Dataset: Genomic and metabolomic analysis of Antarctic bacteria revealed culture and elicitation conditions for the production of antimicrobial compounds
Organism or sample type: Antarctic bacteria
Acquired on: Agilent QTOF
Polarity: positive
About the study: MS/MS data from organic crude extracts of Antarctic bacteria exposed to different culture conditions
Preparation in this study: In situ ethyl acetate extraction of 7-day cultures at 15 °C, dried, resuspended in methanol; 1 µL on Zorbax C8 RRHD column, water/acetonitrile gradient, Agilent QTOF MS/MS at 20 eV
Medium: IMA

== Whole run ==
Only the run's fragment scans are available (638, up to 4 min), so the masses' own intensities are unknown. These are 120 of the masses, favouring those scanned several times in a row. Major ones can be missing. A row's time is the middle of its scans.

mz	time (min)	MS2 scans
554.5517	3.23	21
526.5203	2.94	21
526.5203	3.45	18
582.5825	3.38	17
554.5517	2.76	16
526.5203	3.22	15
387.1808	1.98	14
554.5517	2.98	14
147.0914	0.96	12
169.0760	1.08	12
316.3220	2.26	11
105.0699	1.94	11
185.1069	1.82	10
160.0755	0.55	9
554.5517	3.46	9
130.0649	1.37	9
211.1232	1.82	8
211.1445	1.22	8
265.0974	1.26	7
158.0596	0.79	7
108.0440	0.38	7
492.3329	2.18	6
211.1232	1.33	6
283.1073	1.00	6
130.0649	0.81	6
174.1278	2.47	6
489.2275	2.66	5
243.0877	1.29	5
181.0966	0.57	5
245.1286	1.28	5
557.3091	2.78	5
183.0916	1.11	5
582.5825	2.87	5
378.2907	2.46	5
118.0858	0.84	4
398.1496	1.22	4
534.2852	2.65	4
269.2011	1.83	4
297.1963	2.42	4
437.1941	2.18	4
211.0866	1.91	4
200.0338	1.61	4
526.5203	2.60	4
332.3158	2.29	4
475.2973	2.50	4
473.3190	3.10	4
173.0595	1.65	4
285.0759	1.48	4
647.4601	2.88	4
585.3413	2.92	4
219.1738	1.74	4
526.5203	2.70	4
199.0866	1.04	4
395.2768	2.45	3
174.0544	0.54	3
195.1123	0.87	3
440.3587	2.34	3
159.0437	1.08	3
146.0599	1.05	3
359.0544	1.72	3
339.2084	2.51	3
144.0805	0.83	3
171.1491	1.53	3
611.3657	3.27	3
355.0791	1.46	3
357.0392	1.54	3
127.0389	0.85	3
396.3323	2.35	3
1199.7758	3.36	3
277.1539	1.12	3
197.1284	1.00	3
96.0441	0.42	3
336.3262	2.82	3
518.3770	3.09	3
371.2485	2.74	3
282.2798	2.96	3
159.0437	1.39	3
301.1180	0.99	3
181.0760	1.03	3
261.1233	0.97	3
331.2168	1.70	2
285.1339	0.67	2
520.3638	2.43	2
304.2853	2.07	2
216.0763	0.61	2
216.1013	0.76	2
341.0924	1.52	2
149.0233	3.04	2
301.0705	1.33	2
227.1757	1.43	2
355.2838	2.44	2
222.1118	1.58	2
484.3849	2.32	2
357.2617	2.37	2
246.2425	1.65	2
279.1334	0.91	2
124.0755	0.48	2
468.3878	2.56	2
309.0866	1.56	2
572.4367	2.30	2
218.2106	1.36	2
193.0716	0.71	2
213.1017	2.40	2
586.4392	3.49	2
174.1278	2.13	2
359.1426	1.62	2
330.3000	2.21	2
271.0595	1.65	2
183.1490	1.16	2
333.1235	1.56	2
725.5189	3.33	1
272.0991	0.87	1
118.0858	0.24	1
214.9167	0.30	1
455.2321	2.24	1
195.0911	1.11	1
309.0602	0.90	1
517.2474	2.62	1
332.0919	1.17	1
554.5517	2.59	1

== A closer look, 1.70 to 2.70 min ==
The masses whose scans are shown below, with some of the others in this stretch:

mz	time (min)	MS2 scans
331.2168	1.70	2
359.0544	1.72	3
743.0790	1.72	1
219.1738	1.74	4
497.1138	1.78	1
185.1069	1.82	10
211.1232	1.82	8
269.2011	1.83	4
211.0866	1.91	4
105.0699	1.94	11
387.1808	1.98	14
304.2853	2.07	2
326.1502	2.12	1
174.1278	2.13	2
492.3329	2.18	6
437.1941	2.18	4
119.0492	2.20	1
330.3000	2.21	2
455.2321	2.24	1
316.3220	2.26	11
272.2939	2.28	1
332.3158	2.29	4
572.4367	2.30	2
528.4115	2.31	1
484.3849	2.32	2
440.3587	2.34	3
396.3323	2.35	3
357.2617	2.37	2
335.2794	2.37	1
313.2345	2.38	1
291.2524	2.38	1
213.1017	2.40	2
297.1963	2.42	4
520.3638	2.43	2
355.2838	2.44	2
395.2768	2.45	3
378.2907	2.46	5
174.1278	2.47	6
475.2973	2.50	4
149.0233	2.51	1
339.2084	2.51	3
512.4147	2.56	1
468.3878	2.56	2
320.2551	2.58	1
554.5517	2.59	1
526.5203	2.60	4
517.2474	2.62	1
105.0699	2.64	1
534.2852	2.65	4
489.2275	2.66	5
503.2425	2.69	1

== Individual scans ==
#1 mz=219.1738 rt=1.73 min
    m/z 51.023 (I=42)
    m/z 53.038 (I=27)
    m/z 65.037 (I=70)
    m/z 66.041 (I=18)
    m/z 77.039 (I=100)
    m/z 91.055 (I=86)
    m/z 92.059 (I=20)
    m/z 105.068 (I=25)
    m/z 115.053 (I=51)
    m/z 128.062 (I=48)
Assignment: Composition C15H23O+; not identified further. (p = 0.99).
Peak assignments:
  115.053 C9H7+
  91.055 C7H7+
  77.039 C6H5+
  53.038 C4H5+
  51.023 C4H3+

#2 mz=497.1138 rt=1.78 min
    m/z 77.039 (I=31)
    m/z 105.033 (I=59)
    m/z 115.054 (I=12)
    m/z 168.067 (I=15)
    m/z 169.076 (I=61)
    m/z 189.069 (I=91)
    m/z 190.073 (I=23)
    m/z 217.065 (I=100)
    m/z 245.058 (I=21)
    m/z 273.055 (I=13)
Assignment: Fragments with one fitting formula: 77.039 C6H5+.

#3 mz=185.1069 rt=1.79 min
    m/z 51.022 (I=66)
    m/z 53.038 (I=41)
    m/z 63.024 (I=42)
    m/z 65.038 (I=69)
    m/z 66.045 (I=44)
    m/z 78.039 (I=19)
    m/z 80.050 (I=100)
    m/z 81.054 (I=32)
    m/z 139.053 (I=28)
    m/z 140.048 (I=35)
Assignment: Ion C12H13N2+, likely [M+H]+ of C12H12N2; structure open. (p = 0.98).
Peak assignments:
  140.048 C10H6N+ (C2H7N lost)
  139.053 C11H7+ (CH6N2 lost)
  80.050 C5H6N+
  65.038 C5H5+
  63.024 C5H3+
  53.038 C4H5+
  51.022 C4H3+

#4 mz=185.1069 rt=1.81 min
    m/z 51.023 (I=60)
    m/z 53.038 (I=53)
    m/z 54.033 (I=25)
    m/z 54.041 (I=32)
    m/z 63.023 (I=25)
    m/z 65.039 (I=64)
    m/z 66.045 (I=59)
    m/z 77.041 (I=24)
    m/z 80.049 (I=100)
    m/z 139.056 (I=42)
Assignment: Ion C12H13N2+, likely [M+H]+ of C12H12N2; structure open. (p = 0.98).
Peak assignments:
  80.049 C5H6N+
  65.039 C5H5+
  63.023 C5H3+
  54.033 C3H4N+
  53.038 C4H5+
  51.023 C4H3+

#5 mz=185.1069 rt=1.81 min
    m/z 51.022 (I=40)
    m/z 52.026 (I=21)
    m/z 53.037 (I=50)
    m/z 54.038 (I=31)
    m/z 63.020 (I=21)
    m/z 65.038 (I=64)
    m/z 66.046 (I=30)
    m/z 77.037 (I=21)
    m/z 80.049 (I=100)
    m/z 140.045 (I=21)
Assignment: Ion C12H13N2+, likely [M+H]+ of C12H12N2; structure open. (p = 0.98).
Peak assignments:
  80.049 C5H6N+
  77.037 C6H5+
  65.038 C5H5+
  53.037 C4H5+
  51.022 C4H3+

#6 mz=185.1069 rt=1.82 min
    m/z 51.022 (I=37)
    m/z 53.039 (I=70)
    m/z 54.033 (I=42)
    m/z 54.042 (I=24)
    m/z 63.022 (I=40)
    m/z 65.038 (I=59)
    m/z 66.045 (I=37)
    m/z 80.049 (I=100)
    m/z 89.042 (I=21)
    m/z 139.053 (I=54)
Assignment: Ion C12H13N2+, likely [M+H]+ of C12H12N2; structure open. (p = 0.97).
Peak assignments:
  139.053 C11H7+ (CH6N2 lost)
  80.049 C5H6N+
  65.038 C5H5+
  63.022 C5H3+
  54.033 C3H4N+
  53.039 C4H5+
  51.022 C4H3+

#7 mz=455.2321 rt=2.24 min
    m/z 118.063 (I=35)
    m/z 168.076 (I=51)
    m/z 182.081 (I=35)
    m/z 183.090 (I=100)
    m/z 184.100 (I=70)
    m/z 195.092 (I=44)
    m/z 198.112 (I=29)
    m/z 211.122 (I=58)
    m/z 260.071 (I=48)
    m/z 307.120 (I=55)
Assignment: Tentative formulas, best first: C29H31N2O3+ 0.12.

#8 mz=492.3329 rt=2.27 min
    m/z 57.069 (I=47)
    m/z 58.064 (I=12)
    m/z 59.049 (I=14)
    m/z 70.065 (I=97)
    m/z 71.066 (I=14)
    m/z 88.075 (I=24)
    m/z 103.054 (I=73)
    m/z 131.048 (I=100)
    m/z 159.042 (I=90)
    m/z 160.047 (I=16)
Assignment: Fragments with one fitting formula: 103.054 C8H7+, 88.075 C4H10NO+, 70.065 C4H8N+, 59.049 C3H7O+, 58.064 C3H8N+, 57.069 C4H9+. Commonly read as 70.065 (proline immonium), though other structures fit.

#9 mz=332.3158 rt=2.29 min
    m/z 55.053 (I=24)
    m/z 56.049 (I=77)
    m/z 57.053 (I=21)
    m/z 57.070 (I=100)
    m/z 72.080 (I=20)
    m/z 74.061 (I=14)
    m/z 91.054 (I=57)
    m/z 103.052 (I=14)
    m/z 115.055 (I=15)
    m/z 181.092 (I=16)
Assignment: Composition C19H42NO3+; not identified further. (p = 0.95). Class: Organonitrogen compounds. A better scan would help confirm this.
Peak assignments:
  91.054 C7H7+
  74.061 C3H8NO+
  72.080 C4H10N+
  57.070 C4H9+
  56.049 C3H6N+
  55.053 C4H7+
Chance of each structure for C19H41NO3 [M+H]+:
  CCCCCCCCCCCCCCC[N+]([O-])(CCO)CCO (in silico): 0.11
  2-[3-dodecoxypropyl(2-hydroxyethyl)amino]ethanol, CCCCCCCCCCCCOCCCN(CCO)CCO: 0.04
  CCCCCCCCCCCCCCOCN(CCO)CCO (in silico): 0.03
  other: 0.82

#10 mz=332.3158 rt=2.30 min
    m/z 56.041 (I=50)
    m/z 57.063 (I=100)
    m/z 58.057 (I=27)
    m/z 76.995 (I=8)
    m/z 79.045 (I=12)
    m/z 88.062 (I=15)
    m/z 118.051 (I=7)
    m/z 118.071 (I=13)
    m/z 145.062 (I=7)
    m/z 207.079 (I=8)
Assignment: Composition C19H42NO3+; not identified further. A better scan would help confirm this. Much of the strong signal is not assigned to this ion.

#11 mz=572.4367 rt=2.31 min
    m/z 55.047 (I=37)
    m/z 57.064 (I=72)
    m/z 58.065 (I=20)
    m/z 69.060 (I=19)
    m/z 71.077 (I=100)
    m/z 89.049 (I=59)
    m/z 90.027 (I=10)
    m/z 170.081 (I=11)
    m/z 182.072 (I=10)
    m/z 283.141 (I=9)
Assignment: Composition C28H62NO10+; not identified further. A better scan would help confirm this. Much of the strong signal is not assigned to this ion.

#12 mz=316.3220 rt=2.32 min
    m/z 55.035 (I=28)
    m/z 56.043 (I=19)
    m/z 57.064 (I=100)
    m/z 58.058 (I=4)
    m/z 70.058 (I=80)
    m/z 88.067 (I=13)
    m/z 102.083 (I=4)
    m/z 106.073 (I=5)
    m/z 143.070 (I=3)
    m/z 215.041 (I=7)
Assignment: Composition C19H42NO2+; not identified further. A better scan would help confirm this. Much of the strong signal is not assigned to this ion.

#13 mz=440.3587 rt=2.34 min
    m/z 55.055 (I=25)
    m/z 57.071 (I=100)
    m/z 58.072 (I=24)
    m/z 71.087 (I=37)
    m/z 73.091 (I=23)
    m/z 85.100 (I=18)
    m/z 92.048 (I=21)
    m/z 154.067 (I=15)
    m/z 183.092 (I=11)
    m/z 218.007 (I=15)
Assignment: Ion formula probably C22H50NO7+. A better scan would help confirm this. (p = 0.78).
Peak assignments:
  85.100 C6H13+
  57.071 C4H9+
  55.055 C4H7+

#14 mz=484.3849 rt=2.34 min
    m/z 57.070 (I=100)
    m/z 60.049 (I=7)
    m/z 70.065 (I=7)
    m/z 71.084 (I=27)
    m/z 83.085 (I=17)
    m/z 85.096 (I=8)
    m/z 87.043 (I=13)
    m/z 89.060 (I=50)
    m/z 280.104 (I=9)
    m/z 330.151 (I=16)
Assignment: Ion C24H54NO8+, likely [M+NH4]+ of C24H50O8; structure open. (p = 0.87). Class: Organooxygen compounds.
Peak assignments:
  89.060 C4H9O2+
  87.043 C4H7O2+
  83.085 C6H11+
  71.084 C5H11+
  57.070 C4H9+
Chance of each structure for C24H50O8 [M+NH4]+:
  CCCCCCCCCCOCCOCCOCCOCCOCCOCCOCCO: 0.50
  CC(C)CCCCCCCOCCOCCOCCOCCOCCOCCOCCO: 0.05
  CCCCCCCCOCCOCCOCCOCCOCCOCCOCCOCC: 0.04
  other: 0.41

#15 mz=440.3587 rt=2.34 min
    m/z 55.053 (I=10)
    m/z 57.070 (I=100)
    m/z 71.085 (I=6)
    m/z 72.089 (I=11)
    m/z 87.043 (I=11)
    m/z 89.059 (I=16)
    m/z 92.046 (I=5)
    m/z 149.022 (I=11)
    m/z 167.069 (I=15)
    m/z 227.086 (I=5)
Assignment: Ion C22H50NO7+, likely [M+NH4]+ of C22H46O7; structure open. (p = 0.81). Class: Organooxygen compounds.
Peak assignments:
  167.069 C9H11O3+
  89.059 C4H9O2+
  87.043 C4H7O2+
  71.085 C5H11+
  57.070 C4H9+
  55.053 C4H7+
Chance of each structure for C22H46O7 [M+NH4]+:
  CCCCCCCCCCOCCOCCOCCOCCOCCOCCO: 0.50
  other: 0.50

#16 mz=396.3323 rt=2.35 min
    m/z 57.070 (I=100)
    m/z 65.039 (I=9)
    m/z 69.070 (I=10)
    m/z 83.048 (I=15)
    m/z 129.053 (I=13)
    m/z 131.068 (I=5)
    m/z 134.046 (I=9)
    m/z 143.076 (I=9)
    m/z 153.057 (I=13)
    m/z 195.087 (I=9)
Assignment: Ion C20H46NO6+, likely [M+NH4]+ of C20H42O6; structure open. (p = 0.71). Class: Organooxygen compounds. A better scan would help confirm this.
Peak assignments:
  195.087 C7H15O6+
  129.053 C6H9O3+
  83.048 C5H7O+
  69.070 C5H9+
  65.039 C5H5+
  57.070 C4H9+
Chance of each structure for C20H42O6 [M+NH4]+:
  2-[2-[2-[2-(2-decoxyethoxy)ethoxy]ethoxy]ethoxy]ethanol, CCCCCCCCCCOCCOCCOCCOCCOCCO: 0.24
  CCCCCCC(C)CCOCCOCCOCCOCCOCCO: 0.04
  other: 0.72

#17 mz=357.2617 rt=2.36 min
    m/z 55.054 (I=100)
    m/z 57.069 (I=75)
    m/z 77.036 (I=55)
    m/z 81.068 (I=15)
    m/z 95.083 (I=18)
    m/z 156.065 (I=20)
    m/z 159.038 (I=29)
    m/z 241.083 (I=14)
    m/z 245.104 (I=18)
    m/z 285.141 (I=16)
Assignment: Ion formula probably C20H37O5+. (p = 0.61).
Peak assignments:
  81.068 C6H9+
  57.069 C4H9+
  55.054 C4H7+

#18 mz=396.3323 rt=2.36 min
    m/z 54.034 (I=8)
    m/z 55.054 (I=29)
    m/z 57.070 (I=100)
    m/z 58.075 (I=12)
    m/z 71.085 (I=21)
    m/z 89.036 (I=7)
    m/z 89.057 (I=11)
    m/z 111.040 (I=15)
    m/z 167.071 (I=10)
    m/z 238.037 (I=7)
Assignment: Ion C20H46NO6+, likely [M+NH4]+ of C20H42O6; structure open. A better scan would help confirm this. (p = 0.71).
Peak assignments:
  71.085 C5H11+
  57.070 C4H9+
  55.054 C4H7+
Chance of each structure for C20H42O6 [M+NH4]+:
  2-[2-[2-[2-(2-decoxyethoxy)ethoxy]ethoxy]ethoxy]ethanol, CCCCCCCCCCOCCOCCOCCOCCOCCO: 0.27
  2-[2-[12-[2-(2-hydroxyethoxy)ethoxy]dodecoxy]ethoxy]ethanol, OCCOCCOCCCCCCCCCCCCOCCOCCO: 0.06
  other: 0.67

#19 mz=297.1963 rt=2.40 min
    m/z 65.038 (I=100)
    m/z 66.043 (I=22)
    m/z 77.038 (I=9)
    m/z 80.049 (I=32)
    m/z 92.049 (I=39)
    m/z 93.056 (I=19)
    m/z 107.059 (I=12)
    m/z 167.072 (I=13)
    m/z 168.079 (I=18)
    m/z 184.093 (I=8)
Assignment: Ion C19H25N2O+, likely [M+H]+ of C19H24N2O; structure open. (p = 0.98). Class: Benzene and substituted derivatives.
Peak assignments:
  168.079 C12H10N+
  107.059 C6H7N2+
  92.049 C6H6N+
  80.049 C5H6N+
  77.038 C6H5+
  65.038 C5H5+
Chance of each structure for C19H24N2O [M+H]+:
  N-(4-anilinophenyl)heptanamide, CCCCCCC(=O)Nc1ccc(Nc2ccccc2)cc1: 0.24
  other: 0.76

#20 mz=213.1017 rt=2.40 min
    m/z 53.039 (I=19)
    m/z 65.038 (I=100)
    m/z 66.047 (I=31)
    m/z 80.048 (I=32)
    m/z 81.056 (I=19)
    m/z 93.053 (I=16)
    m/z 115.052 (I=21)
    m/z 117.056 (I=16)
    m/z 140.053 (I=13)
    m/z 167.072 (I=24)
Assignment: Ion C13H13N2O+, likely [M+H]+ of C13H12N2O; structure open. (p = 0.84).
Peak assignments:
  80.048 C5H6N+
  65.038 C5H5+
  53.039 C4H5+
Chance of each structure for C13H12N2O [M+H]+:
  2-[(E)-(phenylhydrazinylidene)methyl]phenol, Oc1ccccc1C=NNc1ccccc1: 0.20
  4-methyl-2-phenyldiazenylphenol, Cc1ccc(O)c(N=Nc2ccccc2)c1: 0.03
  other: 0.77

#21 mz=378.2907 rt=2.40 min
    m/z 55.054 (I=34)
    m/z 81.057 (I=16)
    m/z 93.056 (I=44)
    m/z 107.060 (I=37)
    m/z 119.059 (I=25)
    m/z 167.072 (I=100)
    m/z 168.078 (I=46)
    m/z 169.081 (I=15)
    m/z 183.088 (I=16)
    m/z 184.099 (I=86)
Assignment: Fragments with one fitting formula: 55.054 C4H7+.

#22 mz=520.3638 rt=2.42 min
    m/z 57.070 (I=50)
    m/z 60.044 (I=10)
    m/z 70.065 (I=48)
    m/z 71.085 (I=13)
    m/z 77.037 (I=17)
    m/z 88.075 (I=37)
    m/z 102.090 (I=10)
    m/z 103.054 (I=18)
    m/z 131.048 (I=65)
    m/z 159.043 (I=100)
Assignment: Tentative formulas, best first: C27H54NO6S+ 0.61; C30H50NO6+ 0.29. Assuming C27H54NO6S+: peaks explained: 159.043 C10H7O2+, 131.048 C9H7O+, 103.054 C8H7+, 102.090 C5H12NO+, 88.075 C4H10NO+, 77.037 C6H5+, 71.085 C5H11+, 70.065 C4H8N+, 60.044 C2H6NO+, 57.070 C4H9+.

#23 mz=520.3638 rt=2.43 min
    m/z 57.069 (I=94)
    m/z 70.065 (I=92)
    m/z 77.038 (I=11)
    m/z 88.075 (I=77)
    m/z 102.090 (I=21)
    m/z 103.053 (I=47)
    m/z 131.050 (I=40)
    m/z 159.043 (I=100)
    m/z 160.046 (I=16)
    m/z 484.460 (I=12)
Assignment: Fragments with one fitting formula: 88.075 C4H10NO+, 70.065 C4H8N+, 57.069 C4H9+. Commonly read as 70.065 (proline immonium), though other structures fit.

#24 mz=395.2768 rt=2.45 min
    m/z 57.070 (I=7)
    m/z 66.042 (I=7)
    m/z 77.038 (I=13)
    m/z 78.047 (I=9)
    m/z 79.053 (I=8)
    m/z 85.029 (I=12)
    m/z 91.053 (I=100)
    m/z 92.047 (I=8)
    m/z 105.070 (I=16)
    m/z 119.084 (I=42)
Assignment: Ion C23H39O5+, likely [M+H]+ of C23H38O5; structure open. A better scan would help confirm this. (p = 0.71).
Peak assignments:
  119.084 C9H11+
  105.070 C8H9+
  91.053 C7H7+
  85.029 C4H5O2+
  79.053 C6H7+
  77.038 C6H5+
  57.070 C4H9+
Chance of each structure for C23H38O5 [M+H]+:
  Gemeprost, CCCCC(C)(C)C(O)C=CC1C(O)CC(=O)C1CCCCC=CC(=O)OC: 0.18
  other: 0.82

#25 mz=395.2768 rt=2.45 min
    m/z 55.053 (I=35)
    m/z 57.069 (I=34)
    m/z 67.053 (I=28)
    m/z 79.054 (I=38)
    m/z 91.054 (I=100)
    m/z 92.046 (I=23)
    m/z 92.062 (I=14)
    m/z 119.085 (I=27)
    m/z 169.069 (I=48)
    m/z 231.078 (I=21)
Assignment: Fragments with one fitting formula: 119.085 C9H11+, 57.069 C4H9+, 55.053 C4H7+.

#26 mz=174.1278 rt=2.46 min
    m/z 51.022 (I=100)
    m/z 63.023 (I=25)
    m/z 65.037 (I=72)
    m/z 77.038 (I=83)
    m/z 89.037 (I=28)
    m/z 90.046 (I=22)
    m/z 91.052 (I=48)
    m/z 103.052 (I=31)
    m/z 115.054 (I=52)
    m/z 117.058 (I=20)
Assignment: Tentatively 2,2,4-Trimethyl-1,2-dihydroquinoline, CC1=CC(C)(C)Nc2ccccc21 (C12H15N, [M+H]+). (p = 0.55).
Peak assignments:
  115.054 C9H7+ (C3H9N lost)
  103.052 C8H7+ (C4H9N lost)
  89.037 C7H5+ (C5H11N lost)
  77.038 C6H5+ (C6H11N lost)
  65.037 C5H5+
  63.023 C5H3+
  51.022 C4H3+
Chance of each structure for C12H15N [M+H]+:
  2,2,4-Trimethyl-1,2-dihydroquinoline, CC1=CC(C)(C)Nc2ccccc21: 0.55
  other: 0.45

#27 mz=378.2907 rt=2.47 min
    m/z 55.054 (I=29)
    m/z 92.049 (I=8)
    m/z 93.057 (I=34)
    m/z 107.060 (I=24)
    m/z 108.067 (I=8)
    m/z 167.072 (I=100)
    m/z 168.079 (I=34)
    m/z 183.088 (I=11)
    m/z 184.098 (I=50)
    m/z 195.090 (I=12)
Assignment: Fragments with one fitting formula: 55.054 C4H7+.

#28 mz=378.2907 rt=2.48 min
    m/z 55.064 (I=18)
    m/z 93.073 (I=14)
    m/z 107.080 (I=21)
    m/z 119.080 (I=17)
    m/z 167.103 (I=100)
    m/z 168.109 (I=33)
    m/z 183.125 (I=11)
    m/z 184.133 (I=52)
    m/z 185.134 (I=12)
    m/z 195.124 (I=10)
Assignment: Fragments with one fitting formula: 119.080 C4H11N2O2+, 107.080 C3H11N2O2+.

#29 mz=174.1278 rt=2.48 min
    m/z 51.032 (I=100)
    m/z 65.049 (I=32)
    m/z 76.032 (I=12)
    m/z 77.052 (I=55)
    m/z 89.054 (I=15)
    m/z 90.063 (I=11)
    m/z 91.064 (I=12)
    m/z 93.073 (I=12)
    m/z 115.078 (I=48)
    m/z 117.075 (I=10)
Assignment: Composition C12H16N+; not identified further. A better scan would help confirm this. Much of the strong signal is not assigned to this ion.

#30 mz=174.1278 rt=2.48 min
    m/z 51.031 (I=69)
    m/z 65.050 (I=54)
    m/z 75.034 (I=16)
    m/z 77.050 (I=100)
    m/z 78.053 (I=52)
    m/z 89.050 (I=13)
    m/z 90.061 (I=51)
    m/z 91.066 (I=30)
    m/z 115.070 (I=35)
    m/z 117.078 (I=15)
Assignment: Composition C12H16N+; not identified further. A better scan would help confirm this. Much of the strong signal is not assigned to this ion.

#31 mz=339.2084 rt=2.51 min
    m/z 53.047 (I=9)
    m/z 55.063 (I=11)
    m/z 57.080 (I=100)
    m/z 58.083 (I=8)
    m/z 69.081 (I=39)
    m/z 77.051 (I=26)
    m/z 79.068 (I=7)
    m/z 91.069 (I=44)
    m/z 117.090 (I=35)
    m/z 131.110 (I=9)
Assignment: Ion formula probably C21H27N2O2+. A better scan would help confirm this. Much of the strong signal is not assigned to this ion.

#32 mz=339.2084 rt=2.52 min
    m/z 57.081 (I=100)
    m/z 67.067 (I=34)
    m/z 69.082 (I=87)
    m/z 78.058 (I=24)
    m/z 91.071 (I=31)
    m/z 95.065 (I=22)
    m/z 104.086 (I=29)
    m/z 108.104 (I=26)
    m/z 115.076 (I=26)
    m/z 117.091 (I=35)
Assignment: Ion formula probably C21H27N2O2+. A better scan would help confirm this. Much of the strong signal is not assigned to this ion.

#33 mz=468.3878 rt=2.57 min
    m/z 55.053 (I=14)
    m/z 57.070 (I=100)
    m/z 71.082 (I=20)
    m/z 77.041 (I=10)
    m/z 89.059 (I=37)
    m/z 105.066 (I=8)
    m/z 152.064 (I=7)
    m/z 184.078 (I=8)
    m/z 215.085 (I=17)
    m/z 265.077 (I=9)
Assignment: Ion formula probably C24H54NO7+. (p = 0.65).
Peak assignments:
  57.070 C4H9+
  55.053 C4H7+
Chance of each structure for C24H50O7 [M+NH4]+:
  Hexaethylene glycol monododecyl ether, CCCCCCCCCCCCOCCOCCOCCOCCOCCOCCO: 0.43
  other: 0.57

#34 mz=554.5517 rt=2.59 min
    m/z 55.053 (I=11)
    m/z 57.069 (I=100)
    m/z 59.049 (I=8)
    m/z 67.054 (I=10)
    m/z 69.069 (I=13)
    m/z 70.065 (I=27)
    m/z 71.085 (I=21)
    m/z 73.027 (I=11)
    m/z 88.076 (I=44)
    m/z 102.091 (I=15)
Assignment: Ion formula probably C35H72NO3+. (p = 0.88).
Peak assignments:
  73.027 C3H5O2+
  71.085 C5H11+
  69.069 C5H9+
  67.054 C5H7+
  59.049 C3H7O+
  57.069 C4H9+
  55.053 C4H7+

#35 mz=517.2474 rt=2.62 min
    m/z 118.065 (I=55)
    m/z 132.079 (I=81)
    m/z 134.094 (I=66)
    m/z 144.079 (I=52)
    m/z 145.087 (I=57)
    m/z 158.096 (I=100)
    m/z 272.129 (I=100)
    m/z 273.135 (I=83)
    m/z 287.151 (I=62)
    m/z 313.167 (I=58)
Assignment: Fragments with one fitting formula: 158.096 C11H12N+, 118.065 C8H8N+.

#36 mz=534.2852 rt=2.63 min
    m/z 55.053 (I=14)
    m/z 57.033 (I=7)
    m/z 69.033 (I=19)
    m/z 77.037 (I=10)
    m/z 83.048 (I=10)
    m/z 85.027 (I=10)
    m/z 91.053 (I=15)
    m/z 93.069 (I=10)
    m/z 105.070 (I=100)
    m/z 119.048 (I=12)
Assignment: Fragments with one fitting formula: 105.070 C8H9+, 57.033 C3H5O+, 55.053 C4H7+.

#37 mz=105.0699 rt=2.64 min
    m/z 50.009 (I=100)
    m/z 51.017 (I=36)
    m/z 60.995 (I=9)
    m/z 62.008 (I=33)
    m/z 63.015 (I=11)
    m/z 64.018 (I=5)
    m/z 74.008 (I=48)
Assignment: Composition C8H9+; not identified further. Much of the strong signal is not assigned to this ion.

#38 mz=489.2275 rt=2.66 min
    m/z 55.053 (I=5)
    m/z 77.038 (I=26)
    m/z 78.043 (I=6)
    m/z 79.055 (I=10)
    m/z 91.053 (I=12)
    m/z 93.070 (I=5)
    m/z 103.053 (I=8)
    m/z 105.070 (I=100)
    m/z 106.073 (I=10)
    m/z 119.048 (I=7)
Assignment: Fragments with one fitting formula: 105.070 C8H9+, 79.055 C6H7+.

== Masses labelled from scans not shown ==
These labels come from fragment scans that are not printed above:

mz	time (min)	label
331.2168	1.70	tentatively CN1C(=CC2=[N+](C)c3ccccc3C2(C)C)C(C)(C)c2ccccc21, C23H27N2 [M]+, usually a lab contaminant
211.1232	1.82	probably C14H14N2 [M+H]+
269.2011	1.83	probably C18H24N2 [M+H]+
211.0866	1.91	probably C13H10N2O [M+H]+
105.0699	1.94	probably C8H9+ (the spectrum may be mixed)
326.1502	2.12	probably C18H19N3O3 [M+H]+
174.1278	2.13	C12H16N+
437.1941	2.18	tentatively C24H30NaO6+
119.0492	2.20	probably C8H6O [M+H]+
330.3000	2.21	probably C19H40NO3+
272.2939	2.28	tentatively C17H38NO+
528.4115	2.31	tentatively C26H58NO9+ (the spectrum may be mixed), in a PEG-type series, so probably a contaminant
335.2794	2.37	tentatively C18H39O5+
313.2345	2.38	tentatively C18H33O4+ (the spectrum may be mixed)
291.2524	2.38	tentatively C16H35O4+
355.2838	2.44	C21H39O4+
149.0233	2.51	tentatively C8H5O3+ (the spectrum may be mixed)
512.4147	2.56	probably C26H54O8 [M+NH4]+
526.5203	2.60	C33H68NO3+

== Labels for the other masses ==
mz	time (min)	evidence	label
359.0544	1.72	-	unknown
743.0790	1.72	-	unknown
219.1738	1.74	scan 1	C15H23O+
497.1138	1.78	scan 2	unknown
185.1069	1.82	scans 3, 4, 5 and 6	probably C12H12N2 [M+H]+
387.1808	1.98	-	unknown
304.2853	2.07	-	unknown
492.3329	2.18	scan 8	unknown
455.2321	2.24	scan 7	unknown
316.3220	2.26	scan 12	probably C19H42NO2+ (the spectrum may be mixed)
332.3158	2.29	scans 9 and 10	probably C19H42NO3+
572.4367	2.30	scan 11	probably C28H62NO10+ (the spectrum may be mixed), in a PEG-type series, so probably a contaminant
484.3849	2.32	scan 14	probably C24H50O8 [M+NH4]+, in a PEG-type series, so probably a contaminant
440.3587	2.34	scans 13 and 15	probably C22H46O7 [M+NH4]+, in a PEG-type series, so probably a contaminant
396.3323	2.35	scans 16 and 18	probably C20H42O6 [M+NH4]+, in a PEG-type series, so probably a contaminant
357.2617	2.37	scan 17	tentatively C20H37O5+
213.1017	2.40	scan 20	probably C13H12N2O [M+H]+
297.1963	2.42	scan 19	probably C19H24N2O [M+H]+
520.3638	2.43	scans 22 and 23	unknown
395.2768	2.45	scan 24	probably C23H38O5 [M+H]+
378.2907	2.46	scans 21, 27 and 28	unknown
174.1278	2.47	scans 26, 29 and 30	tentatively 2,2,4-Trimethyl-1,2-dihydroquinoline, C12H15N [M+H]+, usually a lab contaminant
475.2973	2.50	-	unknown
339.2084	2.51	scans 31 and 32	tentatively C21H27N2O2+ (the spectrum may be mixed)
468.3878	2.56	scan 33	tentatively C24H54NO7+
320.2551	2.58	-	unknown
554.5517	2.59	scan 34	tentatively C35H72NO3+
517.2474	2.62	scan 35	unknown
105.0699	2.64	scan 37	probably C8H9+ (the spectrum may be mixed)
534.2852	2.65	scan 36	unknown
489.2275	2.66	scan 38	unknown
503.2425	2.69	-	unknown